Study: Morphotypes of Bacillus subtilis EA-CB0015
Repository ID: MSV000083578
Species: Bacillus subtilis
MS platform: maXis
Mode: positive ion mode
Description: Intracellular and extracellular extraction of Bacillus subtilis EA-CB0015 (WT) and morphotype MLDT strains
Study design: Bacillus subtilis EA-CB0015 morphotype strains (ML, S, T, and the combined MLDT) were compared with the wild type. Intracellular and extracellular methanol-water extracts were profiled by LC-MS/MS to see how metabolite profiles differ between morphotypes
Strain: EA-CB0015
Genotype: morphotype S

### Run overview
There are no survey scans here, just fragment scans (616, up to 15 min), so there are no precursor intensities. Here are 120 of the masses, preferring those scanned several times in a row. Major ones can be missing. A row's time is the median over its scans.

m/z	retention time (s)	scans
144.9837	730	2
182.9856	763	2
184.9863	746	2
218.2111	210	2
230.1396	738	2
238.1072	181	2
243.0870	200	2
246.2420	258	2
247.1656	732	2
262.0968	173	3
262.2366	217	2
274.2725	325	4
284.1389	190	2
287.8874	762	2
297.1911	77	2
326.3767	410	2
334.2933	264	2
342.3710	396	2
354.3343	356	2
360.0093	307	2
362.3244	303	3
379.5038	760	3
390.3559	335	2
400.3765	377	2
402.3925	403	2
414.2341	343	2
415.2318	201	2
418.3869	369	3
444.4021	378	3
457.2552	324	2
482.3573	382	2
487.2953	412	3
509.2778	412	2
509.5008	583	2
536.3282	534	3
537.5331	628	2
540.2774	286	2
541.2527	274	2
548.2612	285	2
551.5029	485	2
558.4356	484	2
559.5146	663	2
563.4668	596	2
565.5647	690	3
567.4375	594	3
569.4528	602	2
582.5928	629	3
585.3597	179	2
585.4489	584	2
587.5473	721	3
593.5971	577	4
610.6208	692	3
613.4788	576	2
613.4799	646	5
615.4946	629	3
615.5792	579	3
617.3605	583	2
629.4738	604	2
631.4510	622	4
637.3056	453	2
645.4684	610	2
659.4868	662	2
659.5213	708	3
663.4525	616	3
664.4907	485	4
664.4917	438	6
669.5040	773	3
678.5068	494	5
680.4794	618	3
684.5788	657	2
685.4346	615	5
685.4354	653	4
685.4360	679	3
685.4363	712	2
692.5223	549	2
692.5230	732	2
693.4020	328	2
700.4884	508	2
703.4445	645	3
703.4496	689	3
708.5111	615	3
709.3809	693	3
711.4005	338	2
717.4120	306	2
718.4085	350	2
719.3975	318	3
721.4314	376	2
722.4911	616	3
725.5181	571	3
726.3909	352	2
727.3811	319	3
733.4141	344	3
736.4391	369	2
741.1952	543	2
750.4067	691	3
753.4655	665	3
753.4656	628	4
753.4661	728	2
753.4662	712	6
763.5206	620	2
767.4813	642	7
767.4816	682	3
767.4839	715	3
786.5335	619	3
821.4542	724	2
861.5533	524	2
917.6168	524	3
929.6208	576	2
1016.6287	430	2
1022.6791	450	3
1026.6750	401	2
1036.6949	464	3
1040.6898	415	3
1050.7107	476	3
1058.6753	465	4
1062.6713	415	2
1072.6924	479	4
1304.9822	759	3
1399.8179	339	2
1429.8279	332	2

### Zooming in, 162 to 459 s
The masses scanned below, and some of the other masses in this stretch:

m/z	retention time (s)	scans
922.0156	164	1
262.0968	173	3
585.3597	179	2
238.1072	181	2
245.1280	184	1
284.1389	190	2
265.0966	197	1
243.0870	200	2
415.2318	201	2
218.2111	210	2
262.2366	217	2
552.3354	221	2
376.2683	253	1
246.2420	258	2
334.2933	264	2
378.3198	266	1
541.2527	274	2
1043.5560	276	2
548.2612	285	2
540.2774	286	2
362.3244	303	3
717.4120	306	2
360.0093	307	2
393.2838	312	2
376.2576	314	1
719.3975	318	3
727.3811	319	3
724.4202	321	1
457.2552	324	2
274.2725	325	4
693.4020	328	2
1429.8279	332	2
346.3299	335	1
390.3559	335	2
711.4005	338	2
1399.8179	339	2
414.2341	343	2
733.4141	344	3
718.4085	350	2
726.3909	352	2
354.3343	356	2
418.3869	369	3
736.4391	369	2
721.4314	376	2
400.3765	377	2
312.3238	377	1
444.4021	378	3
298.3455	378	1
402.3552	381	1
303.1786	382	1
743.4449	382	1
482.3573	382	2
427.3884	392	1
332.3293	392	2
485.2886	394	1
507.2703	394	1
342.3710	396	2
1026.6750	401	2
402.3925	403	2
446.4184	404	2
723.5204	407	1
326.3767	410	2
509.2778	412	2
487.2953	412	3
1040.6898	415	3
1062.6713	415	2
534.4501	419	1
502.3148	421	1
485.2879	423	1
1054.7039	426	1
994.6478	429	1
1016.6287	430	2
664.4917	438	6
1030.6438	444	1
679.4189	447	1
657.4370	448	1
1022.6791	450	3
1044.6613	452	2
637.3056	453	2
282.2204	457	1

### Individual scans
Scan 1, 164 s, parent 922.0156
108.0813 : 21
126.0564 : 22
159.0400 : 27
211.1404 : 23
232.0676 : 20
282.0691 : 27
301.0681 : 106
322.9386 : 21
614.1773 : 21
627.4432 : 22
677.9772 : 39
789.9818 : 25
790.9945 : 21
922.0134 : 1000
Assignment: Losses from the precursor: C5H8O4 to 789.9818. Small ions: 126.0564 C6H8NO2+, 108.0813 C7H10N+. No confident formula. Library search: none.

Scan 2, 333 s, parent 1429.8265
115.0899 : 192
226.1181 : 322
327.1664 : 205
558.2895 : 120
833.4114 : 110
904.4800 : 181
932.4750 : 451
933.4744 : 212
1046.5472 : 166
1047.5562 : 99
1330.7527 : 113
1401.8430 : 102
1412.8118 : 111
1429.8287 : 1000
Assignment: Losses from the precursor: NH3 to 1412.8118, CO to 1401.8430. No confident formula. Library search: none.

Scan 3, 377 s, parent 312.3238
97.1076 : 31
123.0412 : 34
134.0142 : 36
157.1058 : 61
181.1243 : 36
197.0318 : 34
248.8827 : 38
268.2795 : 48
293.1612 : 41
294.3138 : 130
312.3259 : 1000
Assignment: Best ion formula, uncertain: C20H42NO+. This scan alone may not settle the call.

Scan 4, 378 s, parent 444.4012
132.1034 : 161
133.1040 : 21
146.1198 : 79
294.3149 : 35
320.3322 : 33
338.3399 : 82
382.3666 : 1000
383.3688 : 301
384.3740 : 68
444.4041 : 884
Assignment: [M+H]+ of C26H53NO4; a weak lead is CCCCCCCCC=CCCCCCCCCN(CCOCCO)CCOCCO or something close to it. This scan alone may not settle the call. Confidence 0.60.
Annotated peaks: 132.1034 = C6H14NO2+; 338.3399 = C22H44NO+; 382.3666 = C24H48NO2+; 444.4041 = precursor

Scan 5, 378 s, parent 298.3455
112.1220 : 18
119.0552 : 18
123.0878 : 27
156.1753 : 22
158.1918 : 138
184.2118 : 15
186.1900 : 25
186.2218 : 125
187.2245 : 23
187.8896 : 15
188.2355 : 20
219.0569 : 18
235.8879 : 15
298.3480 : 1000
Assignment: Best ion formula, uncertain: C20H44N+. This scan alone may not settle the call. Confidence 0.78.
Annotated peaks: 156.1753 = C10H22N+; 158.1918 = C10H24N+; 186.2218 = C12H28N+; 298.3480 = precursor

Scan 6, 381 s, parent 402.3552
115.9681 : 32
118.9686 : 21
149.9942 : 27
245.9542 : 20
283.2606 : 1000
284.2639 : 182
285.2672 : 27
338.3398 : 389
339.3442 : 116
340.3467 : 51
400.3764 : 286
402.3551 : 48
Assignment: Composition C23H48NO4+; not identified further. This scan alone may not settle the call.

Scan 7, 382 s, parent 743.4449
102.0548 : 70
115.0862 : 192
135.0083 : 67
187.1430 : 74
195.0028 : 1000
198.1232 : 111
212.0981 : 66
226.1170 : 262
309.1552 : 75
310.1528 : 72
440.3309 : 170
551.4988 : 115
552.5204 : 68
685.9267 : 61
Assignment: Small ions: 115.0862 C5H11N2O+, 102.0548 C4H8NO2+. No confident formula. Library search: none.

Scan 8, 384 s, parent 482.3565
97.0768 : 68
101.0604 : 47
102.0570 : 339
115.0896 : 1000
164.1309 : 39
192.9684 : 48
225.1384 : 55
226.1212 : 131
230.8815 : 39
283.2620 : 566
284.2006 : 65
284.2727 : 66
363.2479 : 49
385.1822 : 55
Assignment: Elutes with scan 4, and the two masses fit one molecule, C26H53NO4, as [M+H]+ there and [M+K]+ here. Going by this scan only: Best ion formula, uncertain: C26H48N3O5+. This scan alone may not settle the call. Some main peaks are unassigned, so the spectrum may be mixed.

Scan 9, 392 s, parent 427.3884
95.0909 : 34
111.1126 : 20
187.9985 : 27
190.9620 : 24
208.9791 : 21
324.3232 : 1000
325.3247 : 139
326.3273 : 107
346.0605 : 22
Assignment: Best ion formula, uncertain: C25H51N2O3+. This scan alone may not settle the call.

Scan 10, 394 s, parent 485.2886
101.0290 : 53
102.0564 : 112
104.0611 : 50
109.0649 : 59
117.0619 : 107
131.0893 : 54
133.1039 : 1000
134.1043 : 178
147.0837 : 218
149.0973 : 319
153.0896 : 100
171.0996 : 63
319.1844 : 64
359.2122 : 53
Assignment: Best ion formula, uncertain: C29H41O6+. This scan alone may not settle the call. Some main peaks are unassigned, so the spectrum may be mixed.

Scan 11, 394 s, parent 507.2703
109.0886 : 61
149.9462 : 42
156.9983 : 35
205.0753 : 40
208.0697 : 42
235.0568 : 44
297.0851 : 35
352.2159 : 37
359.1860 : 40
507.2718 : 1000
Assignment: Best ion formula, uncertain: C29H40NaO6+. This ion alone may not settle the call.

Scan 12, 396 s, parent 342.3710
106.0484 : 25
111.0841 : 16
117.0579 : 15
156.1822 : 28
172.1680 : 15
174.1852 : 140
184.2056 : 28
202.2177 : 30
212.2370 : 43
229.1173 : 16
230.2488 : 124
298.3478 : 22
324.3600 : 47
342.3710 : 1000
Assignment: Best ion formula, uncertain: C22H48NO+. This scan alone may not settle the call. Confidence 0.71.
Annotated peaks: 174.1852 = C10H24NO+; 184.2056 = C12H26N+; 202.2177 = C12H28NO+; 212.2370 = C14H30N+; 230.2488 = C14H32NO+; 298.3478 = C20H44N+; 342.3710 = precursor

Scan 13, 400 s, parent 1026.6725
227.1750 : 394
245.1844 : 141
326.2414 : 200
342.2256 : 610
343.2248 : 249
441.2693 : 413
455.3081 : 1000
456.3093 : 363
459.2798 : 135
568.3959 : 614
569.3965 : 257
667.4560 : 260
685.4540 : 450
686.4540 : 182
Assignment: [M+H]+ of C51H91N7O14; a weak lead is CC(C)CCCCCCCC(O)CC(=O)NC(CCC(=O)O)C(=O)NC(CC(C)C)C(=O)NC(CC(C)C)C(=O)NC(C(=O)NC(CC(=O)O)C(=O)NC(CC(C)C)C(=O)NC(CC(C)C)C(=O)O)C(C)C or something close to it. Confidence 0.51. Class: Carboxylic acids and derivatives.
Candidates for C51H91N7O14 [M+H]+, with the chance of each: CC(C)CCCCCCCC(O)CC(=O)NC(CCC(=O)O)C(=O)NC(CC(C)C)C(=O)NC(CC(C)C)C(=O)NC(C(=O)NC(CC(=O)O)C(=O)NC(CC(C)C)C(=O)NC(CC(C)C)C(=O)O)C(C)C: 0.31; something else: 0.69
Annotated peaks: 227.1750 = C12H23N2O2+; 326.2414 = C12H32N5O5+

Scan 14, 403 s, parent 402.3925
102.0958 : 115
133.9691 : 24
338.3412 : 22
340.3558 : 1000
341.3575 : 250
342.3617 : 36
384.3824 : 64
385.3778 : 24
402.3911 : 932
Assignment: Ranked ion formulas (unconfirmed): C24H52NO3+ 0.86. Top candidate: [M+H]+ of C24H51NO3. Under C24H52NO3+: assigned ions: 384.3824 C24H50NO2+, 340.3558 C22H46NO+. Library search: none.

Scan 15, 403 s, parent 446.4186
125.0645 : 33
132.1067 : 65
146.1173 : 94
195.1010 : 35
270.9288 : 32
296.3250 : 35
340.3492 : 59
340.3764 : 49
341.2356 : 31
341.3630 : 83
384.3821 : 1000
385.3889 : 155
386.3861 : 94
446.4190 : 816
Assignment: Ranked ion formulas (unconfirmed): C26H56NO4+ 0.18. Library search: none.

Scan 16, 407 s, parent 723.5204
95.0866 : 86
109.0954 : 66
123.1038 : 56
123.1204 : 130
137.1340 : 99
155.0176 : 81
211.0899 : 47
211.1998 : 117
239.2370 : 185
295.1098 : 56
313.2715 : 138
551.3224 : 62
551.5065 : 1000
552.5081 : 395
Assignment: Best ion formula, uncertain: C38H76O10P+.
Annotated peaks: 95.0866 = C7H11+; 137.1340 = C10H17+; 239.2370 = C16H31O+; 295.1098 = C15H20O4P+; 551.5065 = C35H67O4+

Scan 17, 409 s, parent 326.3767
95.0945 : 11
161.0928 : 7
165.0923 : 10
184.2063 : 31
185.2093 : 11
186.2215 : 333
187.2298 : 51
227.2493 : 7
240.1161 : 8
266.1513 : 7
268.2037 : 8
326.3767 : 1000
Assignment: [M]+ of C22H48N; a weak lead is Didecyl-dimethylammonium, CCCCCCCCCC[N+](C)(C)CCCCCCCCCC or something close to it. Confidence 0.52. Class: Organonitrogen compounds. This scan alone may not settle the call.
Annotated peaks: 184.2063 = C12H26N+; 186.2215 = C12H28N+; 326.3767 = precursor

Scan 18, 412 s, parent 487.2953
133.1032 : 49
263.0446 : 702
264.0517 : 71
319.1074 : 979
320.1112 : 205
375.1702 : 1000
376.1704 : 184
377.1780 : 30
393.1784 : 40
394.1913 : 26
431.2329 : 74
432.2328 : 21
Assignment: Tentatively CC(C)(C)c1cc2c(c(C(C)(C)C)c1)OP(=O)(O)Oc1c(cc(C(C)(C)C)cc1C(C)(C)C)C2 (C29H43O4P, [M+H]+). Confidence 0.58. Class: Organic phosphoric acids and derivatives.
Candidates for C29H43O4P [M+H]+, with the chance of each: CC(C)(C)c1cc2c(c(C(C)(C)C)c1)OP(=O)(O)Oc1c(cc(C(C)(C)C)cc1C(C)(C)C)C2: 0.58; something else: 0.42
Annotated peaks: 319.1074 = C17H20O4P+; 375.1702 = C21H28O4P+; 431.2329 = C25H36O4P+

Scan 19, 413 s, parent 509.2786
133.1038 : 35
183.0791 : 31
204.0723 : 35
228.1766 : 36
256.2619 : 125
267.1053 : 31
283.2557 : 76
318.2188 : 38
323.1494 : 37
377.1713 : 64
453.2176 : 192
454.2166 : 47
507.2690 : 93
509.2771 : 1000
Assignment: Comes out with scan 18, and the two masses fit one molecule, C29H43O4P, as [M+H]+ there and [M+Na]+ here. So this ion is probably C29H43NaO4P+.

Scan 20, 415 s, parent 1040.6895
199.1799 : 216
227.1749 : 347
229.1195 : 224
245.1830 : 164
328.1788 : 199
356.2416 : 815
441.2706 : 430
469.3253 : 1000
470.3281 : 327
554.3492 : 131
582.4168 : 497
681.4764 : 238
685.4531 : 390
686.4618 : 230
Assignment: [M+H]+ of C52H93N7O14; a weak lead is CC(C)CCCCCCCCC(O)CC(=O)NC(CCC(=O)O)C(=O)NC(CC(C)C)C(=O)NC(CC(C)C)C(=O)NC(C(=O)NC(CC(=O)O)C(=O)NC(CC(C)C)C(=O)NC(CC(C)C)C(=O)O)C(C)C or something close to it. Confidence 0.50.
Candidates for C52H93N7O14 [M+H]+, with the chance of each: CC(C)CCCCCCCCC(O)CC(=O)NC(CCC(=O)O)C(=O)NC(CC(C)C)C(=O)NC(CC(C)C)C(=O)NC(C(=O)NC(CC(=O)O)C(=O)NC(CC(C)C)C(=O)NC(CC(C)C)C(=O)O)C(C)C: 0.10; Gageostatin A, CCC(C)CCCCCCCC(O)CC(=O)NC(CCC(=O)O)C(=O)NC(CC(C)C)C(=O)NC(CC(C)C)C(=O)NC(C(=O)NC(CC(=O)O)C(=O)NC(CC(C)C)C(=O)NC(CC(C)C)C(=O)O)C(C)C: 0.08; CCCCCCCCCCCC(O)CC(=O)NC(CCC(=O)O)C(=O)NC(CC(C)C)C(=O)NC(CC(C)C)C(=O)NC(C(=O)NC(CC(=O)O)C(=O)NC(CC(C)C)C(=O)NC(CC(C)C)C(=O)O)C(C)C: 0.07; something else: 0.75
Annotated peaks: 227.1749 = C12H23N2O2+

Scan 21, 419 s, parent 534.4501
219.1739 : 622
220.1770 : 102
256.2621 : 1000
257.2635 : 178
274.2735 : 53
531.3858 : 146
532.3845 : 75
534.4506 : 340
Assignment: Best ion formula, uncertain: C33H60NO4+. Confidence 0.52.
Candidates for C33H59NO4 [M+H]+, with the chance of each: CCCCCCCCCCCCN(CCO)CCOC(=O)CCc1cc(C(C)(C)C)c(O)c(C(C)(C)C)c1 (in silico): 0.13; something else: 0.87
Annotated peaks: 219.1739 = C15H23O+; 256.2621 = C16H34NO+; 274.2735 = C16H36NO2+; 534.4506 = precursor

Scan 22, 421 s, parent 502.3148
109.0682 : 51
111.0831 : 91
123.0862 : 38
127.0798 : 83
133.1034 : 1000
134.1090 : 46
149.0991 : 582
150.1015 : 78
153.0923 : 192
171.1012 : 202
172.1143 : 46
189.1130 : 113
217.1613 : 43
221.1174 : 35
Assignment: Best ion formula, uncertain: C29H44NO6+. This ion alone may not settle the call. Some main peaks are unassigned, so the spectrum may be mixed.

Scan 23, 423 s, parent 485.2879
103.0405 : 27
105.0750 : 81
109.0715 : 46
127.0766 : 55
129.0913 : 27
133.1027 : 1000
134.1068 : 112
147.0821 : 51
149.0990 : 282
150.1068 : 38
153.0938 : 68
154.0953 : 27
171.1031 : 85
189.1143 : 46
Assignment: [M+H]+ of C29H40O6, probably CCCc1ccc(C2OC(C(O)CO)C3OC(c4ccc(CCC)cc4)OC(CCC)C3O2)cc1. Confidence 0.71. Class: Benzene and substituted derivatives.
Candidates for C29H40O6 [M+H]+, with the chance of each: CCCc1ccc(C2OC(C(O)CO)C3OC(c4ccc(CCC)cc4)OC(CCC)C3O2)cc1: 0.71; something else: 0.29
Annotated peaks: 127.0766 = C7H11O2+; 133.1027 = C10H13+; 147.0821 = C10H11O+; 171.1031 = C9H15O3+; 189.1143 = C9H17O4+

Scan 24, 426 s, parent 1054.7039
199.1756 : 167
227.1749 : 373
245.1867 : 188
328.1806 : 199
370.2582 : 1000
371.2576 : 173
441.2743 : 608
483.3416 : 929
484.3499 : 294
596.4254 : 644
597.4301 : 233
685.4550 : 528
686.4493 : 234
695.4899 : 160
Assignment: Ion C53H96N7O14+, likely [M+H]+ of C53H95N7O14; structure open. Confidence 0.97. Class: Carboxylic acids and derivatives.
Candidates for C53H95N7O14 [M+H]+, with the chance of each: Gageostatin B, CCC(C)CC(C)CCCCCC(O)CC(=O)NC(CCC(=O)O)C(=O)NC(CC(C)C)C(=O)NC(CC(C)C)C(=O)NC(C(=O)NC(CC(=O)O)C(=O)NC(CC(C)C)C(=O)NC(CC(C)C)C(=O)O)C(C)C: 0.10; CCC(C)CCCCCCCCC(O)CC(=O)NC(CCC(=O)O)C(=O)NC(CC(C)C)C(=O)NC(CC(C)C)C(=O)NC(C(=O)NC(CC(=O)O)C(=O)NC(CC(C)C)C(=O)NC(CC(C)C)C(=O)O)C(C)C: 0.09; CC(C)CCCCCCCCCC(O)CC(=O)NC(CCC(=O)O)C(=O)NC(CC(C)C)C(=O)NC(CC(C)C)C(=O)NC(C(=O)NC(CC(=O)O)C(=O)NC(CC(C)C)C(=O)NC(CC(C)C)C(=O)O)C(C)C: 0.08; something else: 0.73
Annotated peaks: 227.1749 = C12H23N2O2+; 245.1867 = C12H25N2O3+

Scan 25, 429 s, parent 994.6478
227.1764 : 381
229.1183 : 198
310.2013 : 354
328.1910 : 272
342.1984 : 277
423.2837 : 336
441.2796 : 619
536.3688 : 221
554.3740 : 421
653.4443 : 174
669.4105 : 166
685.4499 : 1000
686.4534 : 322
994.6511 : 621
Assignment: [M+H]+ of C50H87N7O13; a weak lead is Lipopeptide NO, CC(C)CCCCCCC1CC(=O)NC(CCC(=O)O)C(=O)NC(CC(C)C)C(=O)NC(CC(C)C)C(=O)NC(C(C)C)C(=O)NC(CC(=O)O)C(=O)NC(CC(C)C)C(=O)NC(CC(C)C)C(=O)O1 or something close to it. Confidence 0.53.
Candidates for C50H87N7O13 [M+H]+, with the chance of each: Lipopeptide NO, CC(C)CCCCCCC1CC(=O)NC(CCC(=O)O)C(=O)NC(CC(C)C)C(=O)NC(CC(C)C)C(=O)NC(C(C)C)C(=O)NC(CC(=O)O)C(=O)NC(CC(C)C)C(=O)NC(CC(C)C)C(=O)O1: 0.07; CCCCCCCCCC1CC(=O)NC(CCC(=O)O)C(=O)NC(CC(C)C)C(=O)NC(CC(C)C)C(=O)NC(C(C)C)C(=O)NC(CC(=O)O)C(=O)NC(CC(C)C)C(=O)NC(CC(C)C)C(=O)O1: 0.03; something else: 0.90
Annotated peaks: 227.1764 = C12H23N2O2+; 994.6511 = precursor

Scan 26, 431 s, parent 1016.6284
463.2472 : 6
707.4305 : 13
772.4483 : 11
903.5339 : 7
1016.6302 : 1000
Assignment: Elutes with scan 25, and together they fit one molecule, C50H87N7O13, as [M+H]+ there and [M+Na]+ here. [M+Na]+ of C50H87N7O13; a weak lead is Lipopeptide NO, CC(C)CCCCCCC1CC(=O)NC(CCC(=O)O)C(=O)NC(CC(C)C)C(=O)NC(CC(C)C)C(=O)NC(C(C)C)C(=O)NC(CC(=O)O)C(=O)NC(CC(C)C)C(=O)NC(CC(C)C)C(=O)O1 or something close to it. Confidence 0.51. Class: Peptidomimetics. This ion alone may not settle the call.

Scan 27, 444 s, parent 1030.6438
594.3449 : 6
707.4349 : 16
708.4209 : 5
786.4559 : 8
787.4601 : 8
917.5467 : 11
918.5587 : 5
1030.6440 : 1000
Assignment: Ion C51H89N7NaO13+, likely [M+Na]+ of C51H89N7O13; structure open. Confidence 0.83.
Candidates for C51H89N7O13 [M+Na]+, with the chance of each: CCC(C)C1NC(=O)C(CC(C)C)NC(=O)C(CC(=O)O)NC(=O)C(C(C)C)NC(=O)C(CC(C)C)NC(=O)C(CC(C)C)NC(=O)C(CCC(=O)O)NC(=O)CC(CCCCCCCC(C)C)OC1=O: 0.13; Surfactin A, CC(C)CCCCCCCC1CC(=O)NC(CCC(=O)O)C(=O)NC(CC(C)C)C(=O)NC(CC(C)C)C(=O)NC(C(C)C)C(=O)NC(CC(=O)O)C(=O)NC(CC(C)C)C(=O)NC(CC(C)C)C(=O)O1: 0.11; CCC(C)CCCCCCC1CC(=O)NC(CCC(=O)O)C(=O)NC(CC(C)C)C(=O)NC(CC(C)C)C(=O)NC(C(C)C)C(=O)NC(CC(=O)O)C(=O)NC(CC(C)C)C(=O)NC(CC(C)C)C(=O)O1: 0.07; CCC(C)CCCCCCC1CC(=O)NC(CCC(=O)O)C(=O)NC(CC(C)C)C(=O)NC(CC(C)C)C(=O)NC(C(C)C)C(=O)NC(CC(=O)O)C(=O)NC(CC(C)C)C(=O)NC(C(C)CC)C(=O)O1: 0.06; something else: 0.63

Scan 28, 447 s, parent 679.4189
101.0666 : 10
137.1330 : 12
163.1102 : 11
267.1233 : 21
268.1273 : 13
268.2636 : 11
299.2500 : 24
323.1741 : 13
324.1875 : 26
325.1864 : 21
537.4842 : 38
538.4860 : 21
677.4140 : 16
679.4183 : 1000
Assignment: Best ion formula, uncertain: C39H60NaO8+. This ion alone may not settle the call.

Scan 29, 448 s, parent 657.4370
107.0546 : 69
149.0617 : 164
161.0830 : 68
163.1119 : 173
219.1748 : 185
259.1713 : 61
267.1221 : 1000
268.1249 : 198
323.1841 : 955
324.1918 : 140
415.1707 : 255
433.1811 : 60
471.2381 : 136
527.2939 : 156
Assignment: Tentatively CC(C)(C)c1cc(CCC(=O)OCC(CO)(CO)COC(=O)CCc2cc(C(C)(C)C)c(O)c(C(C)(C)C)c2)cc(C(C)(C)C)c1O (C39H60O8, [M+H]+). Confidence 0.64. Class: Benzene and substituted derivatives.
Candidates for C39H60O8 [M+H]+, with the chance of each: CC(C)(C)c1cc(CCC(=O)OCC(CO)(CO)COC(=O)CCc2cc(C(C)(C)C)c(O)c(C(C)(C)C)c2)cc(C(C)(C)C)c1O: 0.64; CC(C)(C)c1cc(CCC(=O)OCC(C)(COC(=O)CCc2cc(C(C)(C)C)c(O)c(C(C)(C)C)c2)C(O)O)cc(C(C)(C)C)c1O: 0.07; something else: 0.29
Annotated peaks: 163.1119 = C11H15O+; 219.1748 = C15H23O+; 259.1713 = C17H23O2+; 267.1221 = C14H19O5+; 323.1841 = C18H27O5+; 471.2381 = C27H35O7+

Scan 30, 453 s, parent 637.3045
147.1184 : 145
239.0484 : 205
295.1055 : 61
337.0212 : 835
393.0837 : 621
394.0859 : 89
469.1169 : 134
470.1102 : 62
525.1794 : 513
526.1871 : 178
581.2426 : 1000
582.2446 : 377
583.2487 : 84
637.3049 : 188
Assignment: Best ion formula, uncertain: C33H51O8P2+. Confidence 0.58.
Candidates for C33H50O8P2 [M+H]+, with the chance of each: CC(C)(C)c1ccc(OP2(=O)OCC3(CO2)COP(=O)(Oc2ccc(C(C)(C)C)cc2C(C)(C)C)OC3)c(C(C)(C)C)c1: 0.47; something else: 0.53
Annotated peaks: 147.1184 = C11H15+; 295.1055 = C8H25O7P2+; 469.1169 = C21H27O8P2+; 525.1794 = C25H35O8P2+; 581.2426 = C29H43O8P2+; 637.3049 = precursor

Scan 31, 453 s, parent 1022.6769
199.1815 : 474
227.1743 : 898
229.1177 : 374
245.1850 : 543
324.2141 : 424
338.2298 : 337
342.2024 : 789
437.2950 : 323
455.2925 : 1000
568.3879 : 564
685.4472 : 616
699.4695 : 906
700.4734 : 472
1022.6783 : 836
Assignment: [M+H]+ of C52H91N7O13; a weak lead is [Leu4]Surfactin, CC(C)CCCCCCCC1CC(=O)NC(CCC(=O)O)C(=O)NC(CC(C)C)C(=O)NC(CC(C)C)C(=O)NC(CC(C)C)C(=O)NC(CC(=O)O)C(=O)NC(CC(C)C)C(=O)NC(CC(C)C)C(=O)O1 or something close to it. Confidence 0.52. Class: Peptidomimetics.
Annotated peaks: 199.1815 = C11H23N2O+; 1022.6783 = precursor

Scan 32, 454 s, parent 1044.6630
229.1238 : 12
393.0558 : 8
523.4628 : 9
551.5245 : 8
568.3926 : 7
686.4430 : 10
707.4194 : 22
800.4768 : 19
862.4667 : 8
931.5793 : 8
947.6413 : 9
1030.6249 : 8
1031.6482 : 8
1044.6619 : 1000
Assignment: Elutes with scan 31, and together they fit one molecule, C52H91N7O13, as [M+H]+ there and [M+Na]+ here. Without that clue: Likely Surfactin B, CC(C)CCCCCCCCC1CC(=O)NC(CCC(=O)O)C(=O)NC(CC(C)C)C(=O)NC(CC(C)C)C(=O)NC(C(C)C)C(=O)NC(CC(=O)O)C(=O)NC(CC(C)C)C(=O)NC(CC(C)C)C(=O)O1 or a close isomer (C52H91N7O13, [M+Na]+). This scan alone may not settle the call. Confidence 0.87.
Candidates for C52H91N7O13 [M+Na]+, with the chance of each: Surfactin B, CC(C)CCCCCCCCC1CC(=O)NC(CCC(=O)O)C(=O)NC(CC(C)C)C(=O)NC(CC(C)C)C(=O)NC(C(C)C)C(=O)NC(CC(=O)O)C(=O)NC(CC(C)C)C(=O)NC(CC(C)C)C(=O)O1: 0.22; Surfactin, CCCCCCCCCCCC1CC(=O)NC(CCC(=O)O)C(=O)NC(CC(C)C)C(=O)NC(CC(C)C)C(=O)NC(C(C)C)C(=O)NC(CC(=O)O)C(=O)NC(CC(C)C)C(=O)NC(CC(C)C)C(=O)O1: 0.08; [Leu4]Surfactin, CC(C)CCCCCCCC1CC(=O)NC(CCC(=O)O)C(=O)NC(CC(C)C)C(=O)NC(CC(C)C)C(=O)NC(CC(C)C)C(=O)NC(CC(=O)O)C(=O)NC(CC(C)C)C(=O)NC(CC(C)C)C(=O)O1: 0.04; something else: 0.66
Annotated peaks: 229.1238 = C15H17O2+; 1044.6619 = precursor

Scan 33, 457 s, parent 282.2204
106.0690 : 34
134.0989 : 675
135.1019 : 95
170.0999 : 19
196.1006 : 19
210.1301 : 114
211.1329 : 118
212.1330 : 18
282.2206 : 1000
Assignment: Composition C20H28N+; not identified further. This scan alone may not settle the call.

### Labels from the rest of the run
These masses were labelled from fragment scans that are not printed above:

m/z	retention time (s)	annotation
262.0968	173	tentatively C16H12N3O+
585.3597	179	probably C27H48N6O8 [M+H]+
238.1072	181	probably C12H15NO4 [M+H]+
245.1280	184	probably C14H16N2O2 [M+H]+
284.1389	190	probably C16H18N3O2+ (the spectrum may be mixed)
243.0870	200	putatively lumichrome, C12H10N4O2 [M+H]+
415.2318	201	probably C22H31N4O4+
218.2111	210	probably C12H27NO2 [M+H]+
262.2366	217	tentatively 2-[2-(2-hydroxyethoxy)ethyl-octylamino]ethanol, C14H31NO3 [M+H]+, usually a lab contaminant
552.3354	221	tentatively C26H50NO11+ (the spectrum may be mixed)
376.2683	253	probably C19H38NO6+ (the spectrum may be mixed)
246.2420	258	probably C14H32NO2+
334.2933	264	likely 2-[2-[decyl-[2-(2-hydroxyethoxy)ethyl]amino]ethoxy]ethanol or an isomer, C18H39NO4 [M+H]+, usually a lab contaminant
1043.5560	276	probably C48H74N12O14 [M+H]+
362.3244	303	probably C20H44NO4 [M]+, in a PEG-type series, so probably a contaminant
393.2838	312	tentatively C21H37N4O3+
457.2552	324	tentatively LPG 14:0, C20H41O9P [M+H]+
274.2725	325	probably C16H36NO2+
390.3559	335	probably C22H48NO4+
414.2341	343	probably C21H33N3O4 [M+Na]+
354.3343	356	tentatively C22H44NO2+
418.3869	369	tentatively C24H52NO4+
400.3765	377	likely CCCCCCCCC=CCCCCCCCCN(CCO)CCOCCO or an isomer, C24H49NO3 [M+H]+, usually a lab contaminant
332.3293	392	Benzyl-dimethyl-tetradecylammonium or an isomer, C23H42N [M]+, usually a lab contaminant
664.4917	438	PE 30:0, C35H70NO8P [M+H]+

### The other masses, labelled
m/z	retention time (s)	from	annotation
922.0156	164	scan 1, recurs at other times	no label (perhaps background, or a peak's tail)
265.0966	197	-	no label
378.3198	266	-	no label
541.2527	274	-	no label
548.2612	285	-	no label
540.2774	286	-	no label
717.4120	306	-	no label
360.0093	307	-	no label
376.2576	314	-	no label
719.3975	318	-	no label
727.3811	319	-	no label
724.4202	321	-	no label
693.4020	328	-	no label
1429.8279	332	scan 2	no label
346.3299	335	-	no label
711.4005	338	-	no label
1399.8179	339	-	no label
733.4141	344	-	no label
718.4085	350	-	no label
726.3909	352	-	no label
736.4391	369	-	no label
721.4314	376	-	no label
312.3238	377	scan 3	tentatively C20H42NO+
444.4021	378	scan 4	tentatively CCCCCCCCC=CCCCCCCCCN(CCOCCO)CCOCCO or an isomer, C26H53NO4 [M+H]+, usually a lab contaminant
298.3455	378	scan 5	tentatively C20H44N+
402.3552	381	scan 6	probably C23H48NO4+
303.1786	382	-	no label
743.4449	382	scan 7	no label
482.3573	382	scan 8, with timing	tentatively C26H48N3O5+ (the spectrum may be mixed), though it may just be [M+K]+ of the molecule that gives 444.4021 (tentatively CCCCCCCCC=CCCCCCCCCN(CCOCCO)CCOCCO or an isomer), usually a lab contaminant
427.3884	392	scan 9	tentatively C25H51N2O3+
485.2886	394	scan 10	tentatively C29H41O6+ (the spectrum may be mixed)
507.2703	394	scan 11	tentatively C29H40NaO6+
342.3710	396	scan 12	tentatively C22H48NO+
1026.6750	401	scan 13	tentatively CC(C)CCCCCCCC(O)CC(=O)NC(CCC(=O)O)C(=O)NC(CC(C)C)C(=O)NC(CC(C)C)C(=O)NC(C(=O)NC(CC(=O)O)C(=O)NC(CC(C)C)C(=O)NC(CC(C)C)C(=O)O)C(C)C or an isomer, C51H91N7O14 [M+H]+
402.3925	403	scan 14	no label
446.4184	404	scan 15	no label
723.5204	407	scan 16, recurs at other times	tentatively C38H76O10P+ (perhaps background, or a peak's tail)
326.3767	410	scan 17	tentatively Didecyl-dimethylammonium or an isomer, C22H48N [M]+, usually a lab contaminant
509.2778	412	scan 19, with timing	probably [M+Na]+ of the molecule that gives 487.2953 (C29H43O4P), usually a lab contaminant
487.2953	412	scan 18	tentatively CC(C)(C)c1cc2c(c(C(C)(C)C)c1)OP(=O)(O)Oc1c(cc(C(C)(C)C)cc1C(C)(C)C)C2, C29H43O4P [M+H]+, usually a lab contaminant
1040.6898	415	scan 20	tentatively CC(C)CCCCCCCCC(O)CC(=O)NC(CCC(=O)O)C(=O)NC(CC(C)C)C(=O)NC(CC(C)C)C(=O)NC(C(=O)NC(CC(=O)O)C(=O)NC(CC(C)C)C(=O)NC(CC(C)C)C(=O)O)C(C)C or an isomer, C52H93N7O14 [M+H]+
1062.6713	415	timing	probably [M+Na]+ of the molecule that gives 1040.6898 (C52H93N7O14)
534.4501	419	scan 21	tentatively C33H60NO4+
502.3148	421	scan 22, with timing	probably [M+NH4]+ of the molecule that gives 485.2879 (C29H40O6)
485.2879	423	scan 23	likely CCCc1ccc(C2OC(C(O)CO)C3OC(c4ccc(CCC)cc4)OC(CCC)C3O2)cc1, C29H40O6 [M+H]+
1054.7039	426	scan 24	probably C53H95N7O14 [M+H]+
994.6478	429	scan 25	tentatively Lipopeptide NO or an isomer, C50H87N7O13 [M+H]+
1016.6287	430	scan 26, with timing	probably [M+Na]+ of the molecule that gives 994.6478 (tentatively Lipopeptide NO or an isomer)
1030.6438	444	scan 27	probably C51H89N7O13 [M+Na]+
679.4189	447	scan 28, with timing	probably [M+Na]+ of the molecule that gives 657.4370 (C39H60O8), usually a lab contaminant
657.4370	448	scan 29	tentatively CC(C)(C)c1cc(CCC(=O)OCC(CO)(CO)COC(=O)CCc2cc(C(C)(C)C)c(O)c(C(C)(C)C)c2)cc(C(C)(C)C)c1O, C39H60O8 [M+H]+, usually a lab contaminant
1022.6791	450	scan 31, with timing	tentatively [Leu4]Surfactin or an isomer, C52H91N7O13 [M+H]+, though it may just be [M+H]+ of the molecule that gives 1044.6613 (likely Surfactin B or an isomer)
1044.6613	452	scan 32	likely Surfactin B or an isomer, C52H91N7O13 [M+Na]+
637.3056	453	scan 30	tentatively C33H51O8P2+
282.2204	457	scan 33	probably C20H28N+

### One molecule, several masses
- At 412 s, 2 masses probably come from one molecule, tentatively CC(C)(C)c1cc2c(c(C(C)(C)C)c1)OP(=O)(O)Oc1c(cc(C(C)(C)C)cc1C(C)(C)C)C2 (C29H43O4P), usually a lab contaminant: 487.2953 [M+H]+ and 509.2778 [M+Na]+.
- At 415 s, 2 masses probably come from one molecule, tentatively CC(C)CCCCCCCCC(O)CC(=O)NC(CCC(=O)O)C(=O)NC(CC(C)C)C(=O)NC(CC(C)C)C(=O)NC(C(=O)NC(CC(=O)O)C(=O)NC(CC(C)C)C(=O)NC(CC(C)C)C(=O)O)C(C)C or an isomer (C52H93N7O14): 1040.6898 [M+H]+ and 1062.6713 [M+Na]+.
- At 423 s, 2 masses probably come from one molecule, likely CCCc1ccc(C2OC(C(O)CO)C3OC(c4ccc(CCC)cc4)OC(CCC)C3O2)cc1 (C29H40O6): 485.2879 [M+H]+ and 502.3148 [M+NH4]+.
- At 429 s, 2 masses probably come from one molecule, tentatively Lipopeptide NO or an isomer (C50H87N7O13): 994.6478 [M+H]+ and 1016.6287 [M+Na]+.
- At 448 s, 2 masses probably come from one molecule, tentatively CC(C)(C)c1cc(CCC(=O)OCC(CO)(CO)COC(=O)CCc2cc(C(C)(C)C)c(O)c(C(C)(C)C)c2)cc(C(C)(C)C)c1O (C39H60O8), usually a lab contaminant: 657.4370 [M+H]+ and 679.4189 [M+Na]+.